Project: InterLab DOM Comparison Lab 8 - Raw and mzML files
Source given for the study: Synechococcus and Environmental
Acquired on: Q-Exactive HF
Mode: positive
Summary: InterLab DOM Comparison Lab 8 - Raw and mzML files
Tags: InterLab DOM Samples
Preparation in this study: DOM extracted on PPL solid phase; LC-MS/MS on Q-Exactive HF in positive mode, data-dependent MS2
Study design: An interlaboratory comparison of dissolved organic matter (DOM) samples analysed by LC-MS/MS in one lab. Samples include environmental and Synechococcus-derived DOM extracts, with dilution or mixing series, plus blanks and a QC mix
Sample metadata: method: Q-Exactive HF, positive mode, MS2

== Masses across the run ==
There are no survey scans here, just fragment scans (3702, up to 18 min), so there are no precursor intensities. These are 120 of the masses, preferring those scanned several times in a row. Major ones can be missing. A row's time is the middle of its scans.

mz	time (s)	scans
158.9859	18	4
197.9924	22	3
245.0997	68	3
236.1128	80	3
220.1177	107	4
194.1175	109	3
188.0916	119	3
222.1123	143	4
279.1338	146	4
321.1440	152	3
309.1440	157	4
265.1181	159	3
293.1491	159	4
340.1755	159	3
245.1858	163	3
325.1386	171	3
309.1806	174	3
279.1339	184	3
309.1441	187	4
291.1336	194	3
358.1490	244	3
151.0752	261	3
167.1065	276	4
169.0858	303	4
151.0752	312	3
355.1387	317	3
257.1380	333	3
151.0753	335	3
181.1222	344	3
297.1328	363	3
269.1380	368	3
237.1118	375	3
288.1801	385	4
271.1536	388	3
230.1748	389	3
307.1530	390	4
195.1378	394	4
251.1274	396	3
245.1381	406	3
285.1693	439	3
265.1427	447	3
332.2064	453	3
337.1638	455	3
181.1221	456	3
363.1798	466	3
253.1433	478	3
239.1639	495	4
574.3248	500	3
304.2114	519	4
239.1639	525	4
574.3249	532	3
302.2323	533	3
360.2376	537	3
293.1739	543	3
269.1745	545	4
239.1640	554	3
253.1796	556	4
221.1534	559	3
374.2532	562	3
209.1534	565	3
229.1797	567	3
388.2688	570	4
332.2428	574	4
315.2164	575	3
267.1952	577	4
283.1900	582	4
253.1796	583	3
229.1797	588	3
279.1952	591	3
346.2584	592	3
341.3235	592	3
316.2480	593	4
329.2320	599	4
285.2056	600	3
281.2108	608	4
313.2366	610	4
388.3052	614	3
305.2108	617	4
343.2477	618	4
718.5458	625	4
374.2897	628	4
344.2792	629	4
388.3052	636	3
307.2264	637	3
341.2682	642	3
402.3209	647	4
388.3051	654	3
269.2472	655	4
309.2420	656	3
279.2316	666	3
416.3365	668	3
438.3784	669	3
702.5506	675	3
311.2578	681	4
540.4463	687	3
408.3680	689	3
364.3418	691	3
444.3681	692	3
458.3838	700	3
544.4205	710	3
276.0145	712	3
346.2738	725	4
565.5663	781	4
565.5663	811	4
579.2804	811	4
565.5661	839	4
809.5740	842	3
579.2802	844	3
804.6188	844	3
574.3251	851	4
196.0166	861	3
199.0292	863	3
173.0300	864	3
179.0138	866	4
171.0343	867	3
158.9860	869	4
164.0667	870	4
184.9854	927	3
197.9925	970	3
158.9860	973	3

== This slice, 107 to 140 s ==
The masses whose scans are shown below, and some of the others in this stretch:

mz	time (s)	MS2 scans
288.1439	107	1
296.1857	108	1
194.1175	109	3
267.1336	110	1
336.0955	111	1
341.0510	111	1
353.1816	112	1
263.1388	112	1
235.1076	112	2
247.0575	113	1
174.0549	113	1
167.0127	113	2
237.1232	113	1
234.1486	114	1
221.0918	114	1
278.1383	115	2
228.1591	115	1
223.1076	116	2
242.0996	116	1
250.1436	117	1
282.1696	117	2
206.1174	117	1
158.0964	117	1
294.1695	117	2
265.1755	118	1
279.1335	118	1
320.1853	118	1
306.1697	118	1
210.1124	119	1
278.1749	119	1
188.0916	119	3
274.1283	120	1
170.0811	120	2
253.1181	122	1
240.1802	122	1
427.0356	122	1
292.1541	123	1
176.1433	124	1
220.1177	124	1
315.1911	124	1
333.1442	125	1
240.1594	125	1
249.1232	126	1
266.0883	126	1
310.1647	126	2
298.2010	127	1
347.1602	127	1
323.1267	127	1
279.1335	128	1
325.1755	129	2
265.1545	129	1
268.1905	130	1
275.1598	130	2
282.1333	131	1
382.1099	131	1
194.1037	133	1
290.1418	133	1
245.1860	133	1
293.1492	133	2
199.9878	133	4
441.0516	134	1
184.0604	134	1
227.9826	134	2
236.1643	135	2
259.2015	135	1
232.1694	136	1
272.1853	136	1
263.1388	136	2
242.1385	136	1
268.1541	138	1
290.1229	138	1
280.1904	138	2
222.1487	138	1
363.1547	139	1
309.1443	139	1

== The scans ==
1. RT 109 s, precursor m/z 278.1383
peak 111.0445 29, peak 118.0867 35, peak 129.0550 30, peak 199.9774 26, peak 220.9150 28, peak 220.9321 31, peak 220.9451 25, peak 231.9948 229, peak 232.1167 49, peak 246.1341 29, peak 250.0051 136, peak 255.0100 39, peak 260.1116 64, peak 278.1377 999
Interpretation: Fragments with one fitting formula: 129.0550 C6H9O3+, 118.0867 C5H12NO2+, 111.0445 C6H7O2+.

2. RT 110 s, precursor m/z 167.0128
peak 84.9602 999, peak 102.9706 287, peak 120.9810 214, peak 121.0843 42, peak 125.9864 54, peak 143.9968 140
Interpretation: Likely inorganic or metal-containing ion. Confidence 0.80.

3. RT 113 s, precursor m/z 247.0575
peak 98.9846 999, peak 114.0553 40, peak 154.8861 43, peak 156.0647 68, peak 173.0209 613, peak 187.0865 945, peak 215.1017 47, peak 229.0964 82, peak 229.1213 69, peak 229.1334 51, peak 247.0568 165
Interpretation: Likely formula C6H15O8P ([M+H]+, ion C6H16O8P+). Confidence 0.85.
Peaks: 247.0568 C6H16O8P+ (precursor) | 173.0209 C3H10O6P+ (C3H6O2 lost) | 98.9846 H4O4P+ (C6H12O4 lost)
Candidates for C6H15O8P [M+H]+, with the chance of each: glycero-3-phospho-(1'-glycerol), O=P(O)(OCC(O)CO)OCC(O)CO: 38% | bis(1,3-dihydroxypropan-2-yl) hydrogen phosphate, O=P(O)(OC(CO)CO)OC(CO)CO: 5% | something else: 57%

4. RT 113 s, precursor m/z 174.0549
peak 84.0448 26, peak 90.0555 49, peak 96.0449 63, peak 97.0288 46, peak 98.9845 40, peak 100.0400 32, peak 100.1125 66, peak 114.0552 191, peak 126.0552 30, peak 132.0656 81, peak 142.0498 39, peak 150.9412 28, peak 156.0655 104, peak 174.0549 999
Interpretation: The ion is C10H8NO2+.

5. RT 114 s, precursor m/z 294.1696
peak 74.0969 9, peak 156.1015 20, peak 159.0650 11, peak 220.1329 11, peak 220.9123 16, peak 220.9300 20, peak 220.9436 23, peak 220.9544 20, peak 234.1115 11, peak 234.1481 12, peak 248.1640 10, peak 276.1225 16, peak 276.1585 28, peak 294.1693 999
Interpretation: Tentative composition C16H24NO4+.

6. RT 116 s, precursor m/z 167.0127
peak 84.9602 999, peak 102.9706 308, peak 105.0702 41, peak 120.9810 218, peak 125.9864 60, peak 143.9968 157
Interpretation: Likely inorganic or metal-containing ion. Confidence 0.80.

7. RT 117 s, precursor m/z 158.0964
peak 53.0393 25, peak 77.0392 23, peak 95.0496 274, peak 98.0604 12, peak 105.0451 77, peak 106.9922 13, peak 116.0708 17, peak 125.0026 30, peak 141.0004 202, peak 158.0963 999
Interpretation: Fragments with one fitting formula: 77.0392 C6H5+.

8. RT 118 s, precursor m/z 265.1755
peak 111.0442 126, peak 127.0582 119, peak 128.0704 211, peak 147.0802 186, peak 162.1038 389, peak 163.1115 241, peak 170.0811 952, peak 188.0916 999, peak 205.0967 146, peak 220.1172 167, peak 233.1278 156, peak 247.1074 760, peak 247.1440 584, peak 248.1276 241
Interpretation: Tentative composition C11H25N2O5+.

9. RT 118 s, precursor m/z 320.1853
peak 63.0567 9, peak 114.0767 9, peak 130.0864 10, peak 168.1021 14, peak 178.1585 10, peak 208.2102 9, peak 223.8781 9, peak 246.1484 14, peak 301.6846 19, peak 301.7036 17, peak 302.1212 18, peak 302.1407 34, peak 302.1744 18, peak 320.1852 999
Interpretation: Tentative composition C18H26NO4+.

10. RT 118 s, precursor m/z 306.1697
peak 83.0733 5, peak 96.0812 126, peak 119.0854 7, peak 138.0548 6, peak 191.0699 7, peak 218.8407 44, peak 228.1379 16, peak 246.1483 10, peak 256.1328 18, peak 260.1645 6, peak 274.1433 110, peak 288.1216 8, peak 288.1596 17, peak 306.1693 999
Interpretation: Likely formula C17H23NO4 ([M+H]+, ion C17H24NO4+). Confidence 0.79.
Peaks: 306.1693 C17H24NO4+ (precursor) | 288.1596 C17H22NO3+ (H2O lost) | 274.1433 C16H20NO3+ (CH4O lost) | 260.1645 C16H22NO2+ (CH2O2 lost) | 256.1328 C16H18NO2+ | 228.1379 C15H18NO+ (C2H6O3 lost) | 191.0699 C11H11O3+ (C6H13NO lost) | 138.0548 C7H8NO2+ (C10H16O2 lost) | 119.0854 C9H11+ (C8H13NO4 lost) | 96.0812 C6H10N+
Candidates for C17H23NO4 [M+H]+, with the chance of each: COC1CC=C2CCN3CCCC4(O)COC(=O)C=C4C23C1: 19% | something else: 81%

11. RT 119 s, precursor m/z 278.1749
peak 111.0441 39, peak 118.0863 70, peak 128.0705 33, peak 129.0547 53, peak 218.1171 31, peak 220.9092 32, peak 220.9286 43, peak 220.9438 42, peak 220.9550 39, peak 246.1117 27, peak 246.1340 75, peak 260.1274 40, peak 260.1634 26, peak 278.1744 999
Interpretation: Fragments with one fitting formula: 129.0547 C6H9O3+, 128.0705 C6H10NO2+, 118.0863 C5H12NO2+, 111.0441 C6H7O2+.

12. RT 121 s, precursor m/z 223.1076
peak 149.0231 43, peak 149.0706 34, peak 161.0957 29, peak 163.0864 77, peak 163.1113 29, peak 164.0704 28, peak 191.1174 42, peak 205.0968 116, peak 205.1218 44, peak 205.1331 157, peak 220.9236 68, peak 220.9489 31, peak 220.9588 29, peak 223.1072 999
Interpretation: Likely formula C11H14N2O3 ([M+H]+, ion C11H15N2O3+).

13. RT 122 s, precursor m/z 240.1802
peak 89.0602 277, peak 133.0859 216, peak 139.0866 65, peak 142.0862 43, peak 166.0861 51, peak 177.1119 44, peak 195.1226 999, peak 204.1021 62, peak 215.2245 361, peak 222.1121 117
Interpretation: Likely formula C10H22O5 ([M+NH4]+, ion C10H26NO5+). Confidence 0.80. Class: Organooxygen compounds.
Peaks: 195.1226 C8H19O5+ (C2H7N lost) | 177.1119 C8H17O4+ | 89.0602 C4H9O2+
Candidates for C10H22O5 [M+NH4]+, with the chance of each: 3,6,9,12-Tetraoxatetradecan-1-ol, CCOCCOCCOCCOCCO: 49% | something else: 51%

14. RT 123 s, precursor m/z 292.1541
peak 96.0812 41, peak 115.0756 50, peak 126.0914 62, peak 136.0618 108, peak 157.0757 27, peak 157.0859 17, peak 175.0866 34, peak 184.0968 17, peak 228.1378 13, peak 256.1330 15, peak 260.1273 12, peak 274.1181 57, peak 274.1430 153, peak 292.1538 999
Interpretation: Tentative composition C16H22NO4+.

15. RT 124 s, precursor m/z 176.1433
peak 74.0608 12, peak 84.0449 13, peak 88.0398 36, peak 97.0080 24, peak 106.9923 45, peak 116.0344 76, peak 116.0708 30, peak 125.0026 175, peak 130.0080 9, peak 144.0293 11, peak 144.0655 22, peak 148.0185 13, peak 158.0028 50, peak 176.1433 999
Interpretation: Unassigned.

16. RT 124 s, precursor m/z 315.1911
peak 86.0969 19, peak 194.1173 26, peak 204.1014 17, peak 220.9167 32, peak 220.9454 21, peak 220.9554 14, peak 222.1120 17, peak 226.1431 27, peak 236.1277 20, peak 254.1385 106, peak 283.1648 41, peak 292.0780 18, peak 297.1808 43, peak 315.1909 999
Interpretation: Losses from the precursor: H2O to 297.1808, CH4O to 283.1648. Fragments with one fitting formula: 86.0969 C5H12N+.

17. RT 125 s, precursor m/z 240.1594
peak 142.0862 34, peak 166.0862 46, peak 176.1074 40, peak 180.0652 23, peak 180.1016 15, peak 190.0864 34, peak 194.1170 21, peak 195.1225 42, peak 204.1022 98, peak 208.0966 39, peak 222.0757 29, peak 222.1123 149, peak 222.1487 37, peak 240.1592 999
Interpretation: Tentative composition C13H22NO3+.

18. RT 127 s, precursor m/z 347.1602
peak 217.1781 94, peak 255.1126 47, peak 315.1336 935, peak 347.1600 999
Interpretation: Tentatively COc1cc(-c2nc3c(n2O)C(=O)CC(C)(C)C3)cc(OC)c1OC or a related isomer (C18H22N2O5, [M+H]+). Confidence 0.50.
Peaks: 347.1600 C18H23N2O5+ (precursor) | 315.1336 C17H19N2O4+ (CH4O lost) | 255.1126 C15H15N2O2+ (C3H8O3 lost)

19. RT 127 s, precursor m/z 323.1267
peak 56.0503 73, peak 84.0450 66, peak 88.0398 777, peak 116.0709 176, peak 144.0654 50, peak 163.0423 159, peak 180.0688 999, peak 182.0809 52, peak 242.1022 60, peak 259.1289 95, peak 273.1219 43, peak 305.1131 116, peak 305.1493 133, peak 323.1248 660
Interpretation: Ranked ion formulas (unconfirmed): C12H23N2O6S+, score 0.81; C15H20ClN4O2+, score 0.19. The first would be C12H22N2O6S as [M+H]+. Under C12H23N2O6S+: fragment formulas: 259.1289 C11H19N2O5+, 242.1022 C11H16NO5+, 182.0809 C9H12NO3+, 180.0688 C6H14NO3S+, 163.0423 C6H11O3S+, 144.0654 C6H10NO3+, 116.0709 C5H10NO2+, 88.0398 C3H6NO2+, 84.0450 C4H6NO+, 56.0503 C3H6N+.

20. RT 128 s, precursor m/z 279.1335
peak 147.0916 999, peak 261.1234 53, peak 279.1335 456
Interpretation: Tentatively alpha-ribazole, Cc1cc2ncn(C3OC(CO)C(O)C3O)c2cc1C or a related isomer (C14H18N2O4, [M+H]+). Confidence 0.53. Class: Nucleoside and nucleotide analogues.
Peaks: 279.1335 C14H19N2O4+ (precursor) | 261.1234 C14H17N2O3+ (H2O lost) | 147.0916 C9H11N2+ (C5H8O4 lost)
Candidates for C14H18N2O4 [M+H]+, with the chance of each: alpha-ribazole, Cc1cc2ncn(C3OC(CO)C(O)C3O)c2cc1C: 48% | something else: 52%

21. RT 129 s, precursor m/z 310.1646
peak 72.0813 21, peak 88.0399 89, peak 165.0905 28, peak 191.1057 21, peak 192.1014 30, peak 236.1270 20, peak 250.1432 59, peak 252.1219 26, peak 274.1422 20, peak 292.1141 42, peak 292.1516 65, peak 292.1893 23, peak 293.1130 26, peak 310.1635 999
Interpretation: Losses from the precursor: C2H4O2 to 250.1432. Fragments with one fitting formula: 88.0399 C3H6NO2+, 72.0813 C4H10N+.

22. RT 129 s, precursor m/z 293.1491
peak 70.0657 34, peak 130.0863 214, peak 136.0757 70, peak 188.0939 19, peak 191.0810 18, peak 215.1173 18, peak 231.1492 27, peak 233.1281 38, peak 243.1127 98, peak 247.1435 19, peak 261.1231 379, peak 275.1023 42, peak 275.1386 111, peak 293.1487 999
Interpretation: Tentative composition C15H21N2O4+. Confidence 0.84.
Peaks: 293.1487 C15H21N2O4+ (precursor) | 275.1386 C15H19N2O3+ (H2O lost) | 261.1231 C14H17N2O3+ (CH4O lost) | 247.1435 C14H19N2O2+ (CH2O2 lost) | 243.1127 C14H15N2O2+ | 233.1281 C13H17N2O2+ (C2H4O2 lost) | 231.1492 C14H19N2O+ (CH2O3 lost) | 215.1173 C13H15N2O+ (C2H6O3 lost) | 191.0810 C10H11N2O2+ (C5H10O2 lost) | 136.0757 C8H10NO+ (C7H11NO3 lost) | 130.0863 C6H12NO2+ (C9H9NO2 lost) | 70.0657 C4H8N+

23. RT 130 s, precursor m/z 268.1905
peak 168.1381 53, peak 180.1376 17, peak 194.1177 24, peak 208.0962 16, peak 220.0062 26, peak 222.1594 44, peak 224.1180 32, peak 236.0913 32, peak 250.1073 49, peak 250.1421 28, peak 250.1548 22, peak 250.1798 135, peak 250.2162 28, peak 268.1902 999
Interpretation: The ion is C15H26NO3+.

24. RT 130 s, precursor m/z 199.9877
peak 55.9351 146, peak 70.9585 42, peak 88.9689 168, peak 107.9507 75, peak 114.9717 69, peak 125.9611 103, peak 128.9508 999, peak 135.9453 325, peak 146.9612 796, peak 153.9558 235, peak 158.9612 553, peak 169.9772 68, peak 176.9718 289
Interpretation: Likely inorganic or metal-containing ion. Confidence 0.80.

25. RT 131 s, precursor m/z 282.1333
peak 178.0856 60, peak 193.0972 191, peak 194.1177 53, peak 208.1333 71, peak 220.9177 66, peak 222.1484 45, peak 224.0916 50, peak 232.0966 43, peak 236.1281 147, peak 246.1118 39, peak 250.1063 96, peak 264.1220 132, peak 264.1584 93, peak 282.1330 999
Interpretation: Likely formula C14H19NO5 ([M+H]+, ion C14H20NO5+).

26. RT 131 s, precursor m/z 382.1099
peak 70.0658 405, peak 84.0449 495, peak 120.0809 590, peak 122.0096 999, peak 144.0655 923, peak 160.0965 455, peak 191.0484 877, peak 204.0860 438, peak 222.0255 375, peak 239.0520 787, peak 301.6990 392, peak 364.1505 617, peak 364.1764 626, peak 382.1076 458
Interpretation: Fragments with one fitting formula: 144.0655 C6H10NO3+, 120.0809 C8H10N+, 84.0449 C4H6NO+.

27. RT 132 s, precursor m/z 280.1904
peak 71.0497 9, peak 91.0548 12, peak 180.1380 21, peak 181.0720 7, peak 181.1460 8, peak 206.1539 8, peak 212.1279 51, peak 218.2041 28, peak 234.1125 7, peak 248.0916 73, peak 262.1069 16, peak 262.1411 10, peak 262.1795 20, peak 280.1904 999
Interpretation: Tentative composition C16H26NO3+.

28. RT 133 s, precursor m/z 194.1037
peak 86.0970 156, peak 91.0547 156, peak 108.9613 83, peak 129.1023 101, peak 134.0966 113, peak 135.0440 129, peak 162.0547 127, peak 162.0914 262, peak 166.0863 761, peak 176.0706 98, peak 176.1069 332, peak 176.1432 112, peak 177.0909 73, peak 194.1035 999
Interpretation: Tentative composition C8H12N5O+. The call may need more than this one scan.

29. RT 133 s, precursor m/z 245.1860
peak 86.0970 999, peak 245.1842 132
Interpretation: Likely formula C12H24N2O3 ([M+H]+, ion C12H25N2O3+). Confidence 0.96.
Peaks: 245.1842 C12H25N2O3+ (precursor) | 86.0970 C5H12N+ (C7H13NO3 lost)
Candidates for C12H24N2O3 [M+H]+, with the chance of each: Isoleucylisoleucine, CCC(C)C(N)C(=O)NC(C(=O)O)C(C)CC: 6% | Leucylleucine, CC(C)CC(N)C(=O)NC(CC(C)C)C(=O)O: 5% | H-Leu-Ile-OH, CCC(C)C(NC(=O)C(N)CC(C)C)C(=O)O: 5% | H-Ile-Leu-OH, CCC(C)C(N)C(=O)NC(CC(C)C)C(=O)O: 4% | something else: 80%

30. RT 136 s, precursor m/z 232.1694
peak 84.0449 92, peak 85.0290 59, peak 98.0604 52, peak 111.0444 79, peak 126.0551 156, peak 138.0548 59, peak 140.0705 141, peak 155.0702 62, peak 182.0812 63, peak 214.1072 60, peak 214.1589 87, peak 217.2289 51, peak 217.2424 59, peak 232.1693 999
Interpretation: Tentative composition C15H22NO+.

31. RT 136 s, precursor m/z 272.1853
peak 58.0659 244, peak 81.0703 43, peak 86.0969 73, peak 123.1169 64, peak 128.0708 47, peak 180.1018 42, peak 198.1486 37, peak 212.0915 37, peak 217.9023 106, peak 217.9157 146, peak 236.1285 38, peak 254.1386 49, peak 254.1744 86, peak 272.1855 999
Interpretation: Likely formula C14H25NO4 ([M+H]+, ion C14H26NO4+). This scan alone may not settle the call. Confidence 0.78.
Peaks: 272.1855 C14H26NO4+ (precursor) | 198.1486 C11H20NO2+ (C3H6O2 lost) | 128.0708 C6H10NO2+ (C8H16O2 lost) | 123.1169 C9H15+ (C5H11NO4 lost) | 86.0969 C5H12N+ (C9H14O4 lost) | 81.0703 C6H9+ (C8H17NO4 lost) | 58.0659 C3H8N+
Candidates for C14H25NO4 [M+H]+, with the chance of each: COC(=O)CCC(=O)OC1CC(C)(C)NC(C)(C)C1: 5% | CC1(C)CC(OC(=O)CCCC(=O)O)CC(C)(C)N1: 5% | something else: 90%

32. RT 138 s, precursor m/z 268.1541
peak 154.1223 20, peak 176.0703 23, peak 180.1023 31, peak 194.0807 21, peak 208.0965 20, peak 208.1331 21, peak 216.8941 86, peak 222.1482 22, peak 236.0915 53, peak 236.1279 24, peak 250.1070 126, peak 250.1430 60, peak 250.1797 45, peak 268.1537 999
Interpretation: Tentative composition C14H22NO4+.

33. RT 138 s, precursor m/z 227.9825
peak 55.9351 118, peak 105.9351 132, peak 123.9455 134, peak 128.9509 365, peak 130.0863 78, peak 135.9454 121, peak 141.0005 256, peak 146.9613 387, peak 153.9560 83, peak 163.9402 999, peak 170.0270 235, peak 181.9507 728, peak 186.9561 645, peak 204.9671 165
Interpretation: Likely inorganic or metal-containing ion. Confidence 0.80.

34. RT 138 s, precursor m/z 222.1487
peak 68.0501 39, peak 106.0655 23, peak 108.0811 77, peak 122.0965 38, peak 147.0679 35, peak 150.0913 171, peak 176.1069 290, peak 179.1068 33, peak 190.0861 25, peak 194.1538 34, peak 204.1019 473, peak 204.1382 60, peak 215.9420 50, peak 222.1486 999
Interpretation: The ion is C13H20NO2+. Confidence 0.99.
Peaks: 222.1486 C13H20NO2+ (precursor) | 204.1382 C13H18NO+ (H2O lost) | 194.1538 C12H20NO+ (CO lost) | 179.1068 C11H15O2+ (C2H5N lost) | 176.1069 C11H14NO+ (C2H6O lost) | 150.0913 C9H12NO+ (C4H8O lost) | 122.0965 C8H12N+ (C5H8O2 lost) | 108.0811 C7H10N+ (C6H10O2 lost) | 106.0655 C7H8N+ (C6H12O2 lost) | 68.0501 C4H6N+ (C9H14O2 lost)

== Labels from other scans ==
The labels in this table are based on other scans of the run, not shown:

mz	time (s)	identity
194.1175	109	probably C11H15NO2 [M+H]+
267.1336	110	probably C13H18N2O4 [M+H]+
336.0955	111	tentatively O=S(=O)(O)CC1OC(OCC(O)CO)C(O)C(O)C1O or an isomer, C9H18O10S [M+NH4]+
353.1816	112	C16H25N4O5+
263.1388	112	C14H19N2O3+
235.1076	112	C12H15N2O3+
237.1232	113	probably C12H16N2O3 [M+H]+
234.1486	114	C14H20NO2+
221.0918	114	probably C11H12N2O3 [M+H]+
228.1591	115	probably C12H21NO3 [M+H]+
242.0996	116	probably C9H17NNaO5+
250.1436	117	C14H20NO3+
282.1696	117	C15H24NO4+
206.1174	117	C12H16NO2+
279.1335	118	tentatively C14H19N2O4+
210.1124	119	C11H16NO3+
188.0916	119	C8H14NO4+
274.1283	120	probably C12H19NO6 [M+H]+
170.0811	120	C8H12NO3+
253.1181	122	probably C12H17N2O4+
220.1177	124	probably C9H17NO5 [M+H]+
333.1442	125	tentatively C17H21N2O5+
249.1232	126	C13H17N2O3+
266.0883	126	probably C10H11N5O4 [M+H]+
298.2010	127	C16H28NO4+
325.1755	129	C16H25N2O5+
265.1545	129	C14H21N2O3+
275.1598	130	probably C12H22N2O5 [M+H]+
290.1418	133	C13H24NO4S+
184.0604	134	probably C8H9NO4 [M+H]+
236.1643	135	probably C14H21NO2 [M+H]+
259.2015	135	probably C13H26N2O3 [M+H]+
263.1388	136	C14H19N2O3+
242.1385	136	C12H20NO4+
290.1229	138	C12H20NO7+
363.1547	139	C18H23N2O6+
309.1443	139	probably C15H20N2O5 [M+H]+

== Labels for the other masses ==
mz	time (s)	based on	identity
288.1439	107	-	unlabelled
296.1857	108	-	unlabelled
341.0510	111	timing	probably [M+Na]+ of the molecule that gives 336.0955 (tentatively O=S(=O)(O)CC1OC(OCC(O)CO)C(O)C(O)C1O or an isomer)
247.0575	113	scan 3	probably C6H15O8P [M+H]+
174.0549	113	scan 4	probably C10H8NO2+
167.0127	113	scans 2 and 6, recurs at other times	probably an inorganic or metal-containing ion (perhaps background, or a peak's tail)
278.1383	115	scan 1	unlabelled
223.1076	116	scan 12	probably C11H14N2O3 [M+H]+
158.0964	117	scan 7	unlabelled
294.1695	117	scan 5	tentatively C16H24NO4+
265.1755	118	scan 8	tentatively C11H25N2O5+
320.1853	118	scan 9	tentatively C18H26NO4+
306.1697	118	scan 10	probably C17H23NO4 [M+H]+
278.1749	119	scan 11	unlabelled
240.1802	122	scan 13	probably C10H22O5 [M+NH4]+
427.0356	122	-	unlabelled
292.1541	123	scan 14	tentatively C16H22NO4+
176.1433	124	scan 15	unlabelled
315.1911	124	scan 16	unlabelled
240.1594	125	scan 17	tentatively C13H22NO3+
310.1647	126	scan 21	unlabelled
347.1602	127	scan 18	tentatively COc1cc(-c2nc3c(n2O)C(=O)CC(C)(C)C3)cc(OC)c1OC or an isomer, C18H22N2O5 [M+H]+
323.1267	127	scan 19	unlabelled
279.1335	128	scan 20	tentatively alpha-ribazole or an isomer, C14H18N2O4 [M+H]+
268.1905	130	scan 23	probably C15H26NO3+
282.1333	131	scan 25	probably C14H19NO5 [M+H]+
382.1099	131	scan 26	unlabelled
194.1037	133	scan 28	tentatively C8H12N5O+
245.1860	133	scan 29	probably C12H24N2O3 [M+H]+
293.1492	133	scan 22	tentatively C15H21N2O4+
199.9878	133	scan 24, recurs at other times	probably an inorganic or metal-containing ion (perhaps background, or a peak's tail)
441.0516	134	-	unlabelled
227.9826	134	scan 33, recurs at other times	probably an inorganic or metal-containing ion (perhaps background, or a peak's tail)
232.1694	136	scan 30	tentatively C15H22NO+
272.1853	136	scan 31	probably C14H25NO4 [M+H]+
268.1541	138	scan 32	tentatively C14H22NO4+
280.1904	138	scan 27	tentatively C16H26NO3+
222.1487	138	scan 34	C13H20NO2+

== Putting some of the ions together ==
- At 111 s, 2 masses probably come from one molecule, tentatively O=S(=O)(O)CC1OC(OCC(O)CO)C(O)C(O)C1O or an isomer (C9H18O10S): 336.0955 [M+NH4]+ and 341.0510 [M+Na]+.